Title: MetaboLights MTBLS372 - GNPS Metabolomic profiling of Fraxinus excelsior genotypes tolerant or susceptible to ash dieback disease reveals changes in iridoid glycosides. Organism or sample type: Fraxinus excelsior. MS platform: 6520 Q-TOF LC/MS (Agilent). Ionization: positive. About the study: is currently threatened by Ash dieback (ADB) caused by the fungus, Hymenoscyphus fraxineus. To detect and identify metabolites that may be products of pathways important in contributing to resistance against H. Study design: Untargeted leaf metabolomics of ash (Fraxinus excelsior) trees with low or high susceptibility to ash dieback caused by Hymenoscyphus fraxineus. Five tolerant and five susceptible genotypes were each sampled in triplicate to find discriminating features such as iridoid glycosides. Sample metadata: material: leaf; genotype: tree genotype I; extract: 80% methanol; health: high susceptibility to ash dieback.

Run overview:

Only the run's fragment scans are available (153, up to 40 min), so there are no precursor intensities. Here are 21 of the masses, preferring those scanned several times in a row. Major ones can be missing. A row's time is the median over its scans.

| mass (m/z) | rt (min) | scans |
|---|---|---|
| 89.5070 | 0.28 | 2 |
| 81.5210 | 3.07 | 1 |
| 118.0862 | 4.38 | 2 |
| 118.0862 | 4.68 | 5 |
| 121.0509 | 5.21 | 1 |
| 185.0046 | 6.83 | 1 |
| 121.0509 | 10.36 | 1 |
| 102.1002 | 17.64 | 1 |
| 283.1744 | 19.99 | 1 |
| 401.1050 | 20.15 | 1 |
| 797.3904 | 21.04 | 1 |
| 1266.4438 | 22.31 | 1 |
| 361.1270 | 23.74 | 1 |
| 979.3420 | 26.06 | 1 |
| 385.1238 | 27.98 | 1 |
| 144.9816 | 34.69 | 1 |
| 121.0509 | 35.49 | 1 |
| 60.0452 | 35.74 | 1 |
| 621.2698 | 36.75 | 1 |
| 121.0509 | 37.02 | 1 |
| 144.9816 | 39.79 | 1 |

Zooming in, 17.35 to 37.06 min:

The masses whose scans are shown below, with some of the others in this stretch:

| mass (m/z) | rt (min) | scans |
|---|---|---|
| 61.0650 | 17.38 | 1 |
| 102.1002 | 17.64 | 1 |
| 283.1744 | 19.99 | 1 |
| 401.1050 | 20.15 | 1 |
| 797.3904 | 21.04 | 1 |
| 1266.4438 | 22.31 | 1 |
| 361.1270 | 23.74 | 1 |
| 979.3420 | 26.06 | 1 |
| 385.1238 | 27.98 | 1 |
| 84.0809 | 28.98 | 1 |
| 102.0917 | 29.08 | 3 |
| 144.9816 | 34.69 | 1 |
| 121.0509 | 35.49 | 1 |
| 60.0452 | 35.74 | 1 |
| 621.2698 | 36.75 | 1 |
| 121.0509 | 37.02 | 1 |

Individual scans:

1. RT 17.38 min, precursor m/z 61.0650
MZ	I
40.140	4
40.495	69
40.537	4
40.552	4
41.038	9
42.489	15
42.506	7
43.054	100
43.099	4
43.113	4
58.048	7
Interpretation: Composition C3H9O+; not identified further. Estimated probability 0.92.
Peaks: 43.054 C3H7+ (loss of H2O)

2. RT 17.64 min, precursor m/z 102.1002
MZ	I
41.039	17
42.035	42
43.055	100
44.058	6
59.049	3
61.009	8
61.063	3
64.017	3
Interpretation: Not annotated.

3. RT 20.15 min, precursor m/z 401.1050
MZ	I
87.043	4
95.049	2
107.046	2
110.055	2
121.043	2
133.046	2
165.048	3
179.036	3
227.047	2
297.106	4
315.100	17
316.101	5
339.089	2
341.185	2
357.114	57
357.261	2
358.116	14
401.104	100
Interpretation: Ion formula probably C15H22NaO11+. Estimated probability 0.66.
Peaks: 87.043 C4H7O2+; 357.114 C14H22NaO9+ (loss of CO2); 401.104 C15H22NaO11+ precursor

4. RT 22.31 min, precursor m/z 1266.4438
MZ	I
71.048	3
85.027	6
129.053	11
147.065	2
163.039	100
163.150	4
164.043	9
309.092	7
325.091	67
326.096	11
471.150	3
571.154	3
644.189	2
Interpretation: Ion formula probably C58H76NO30+. This ion alone may not settle the call. Estimated probability 0.90.
Peaks: 85.027 C4H5O2+; 129.053 C6H9O3+; 163.039 C9H7O3+; 325.091 C15H17O8+

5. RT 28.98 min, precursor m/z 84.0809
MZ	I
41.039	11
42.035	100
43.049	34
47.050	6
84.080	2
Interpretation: C5H10N+; most likely C5H9N as [M+H]+. No structure assigned. Estimated probability 0.84. Class: Organonitrogen compounds.
Chance of each structure for C5H9N [M+H]+: Isovaleronitrile, CC(C)CC#N (15%); not listed (85%)
Peaks: 41.039 C3H5+ (loss of C2H5N); 42.035 C2H4N+ (loss of C3H6); 84.080 C5H10N+ precursor

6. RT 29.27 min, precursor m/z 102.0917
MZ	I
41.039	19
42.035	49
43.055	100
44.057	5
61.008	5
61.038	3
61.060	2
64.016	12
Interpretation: Ion formula probably C5H12NO+. Estimated probability 0.87.
Peaks: 41.039 C3H5+ (loss of C2H7NO); 42.035 C2H4N+ (loss of C3H8O); 43.055 C3H7+ (loss of C2H5NO)

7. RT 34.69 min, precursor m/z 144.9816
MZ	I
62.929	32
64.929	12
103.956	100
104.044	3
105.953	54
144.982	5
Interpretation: Likely inorganic or metal-containing ion. Estimated probability 0.80.

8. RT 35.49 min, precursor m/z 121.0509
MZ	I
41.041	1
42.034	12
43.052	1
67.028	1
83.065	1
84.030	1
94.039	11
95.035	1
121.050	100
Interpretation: C5H5N4+; most likely C5H4N4 as [M+H]+. No structure assigned.

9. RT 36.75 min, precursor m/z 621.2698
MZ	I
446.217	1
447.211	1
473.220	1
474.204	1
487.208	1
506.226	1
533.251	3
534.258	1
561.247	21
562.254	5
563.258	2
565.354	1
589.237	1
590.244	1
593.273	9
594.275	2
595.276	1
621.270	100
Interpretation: C36H37N4O6+; most likely C36H36N4O6 as [M+H]+. No structure assigned. Estimated probability 0.78. Class: Tetrapyrroles and derivatives.
Peaks: 506.226 C28H32N3O6+ (loss of C8H5N); 533.251 C33H33N4O3+ (loss of C3H4O3); 561.247 C34H33N4O4+ (loss of C2H4O2); 593.273 C35H37N4O5+ (loss of CO); 621.270 C36H37N4O6+ precursor

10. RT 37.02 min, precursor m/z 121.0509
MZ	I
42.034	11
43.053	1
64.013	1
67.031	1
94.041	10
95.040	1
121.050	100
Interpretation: C5H5N4+; most likely C5H4N4 as [M+H]+. No structure assigned.

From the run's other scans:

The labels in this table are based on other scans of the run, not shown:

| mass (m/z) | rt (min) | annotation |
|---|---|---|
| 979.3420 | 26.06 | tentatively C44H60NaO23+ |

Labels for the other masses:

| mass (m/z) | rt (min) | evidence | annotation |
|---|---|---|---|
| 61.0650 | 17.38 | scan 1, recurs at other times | C3H9O+ (perhaps background, or a peak's tail) |
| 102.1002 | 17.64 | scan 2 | not assigned |
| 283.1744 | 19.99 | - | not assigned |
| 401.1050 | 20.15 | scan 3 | tentatively C15H22NaO11+ |
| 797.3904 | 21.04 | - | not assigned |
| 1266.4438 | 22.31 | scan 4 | tentatively C58H76NO30+ |
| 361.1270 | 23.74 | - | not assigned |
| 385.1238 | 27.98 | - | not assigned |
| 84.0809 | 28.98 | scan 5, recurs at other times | probably C5H9N [M+H]+ (perhaps background, or a peak's tail) |
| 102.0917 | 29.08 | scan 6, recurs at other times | tentatively C5H12NO+ (perhaps background, or a peak's tail) |
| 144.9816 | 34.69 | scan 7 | probably an inorganic or metal-containing ion |
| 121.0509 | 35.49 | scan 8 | probably C5H4N4 [M+H]+ |
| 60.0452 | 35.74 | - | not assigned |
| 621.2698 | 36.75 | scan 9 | probably C36H36N4O6 [M+H]+ |
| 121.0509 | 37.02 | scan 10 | probably C5H4N4 [M+H]+ |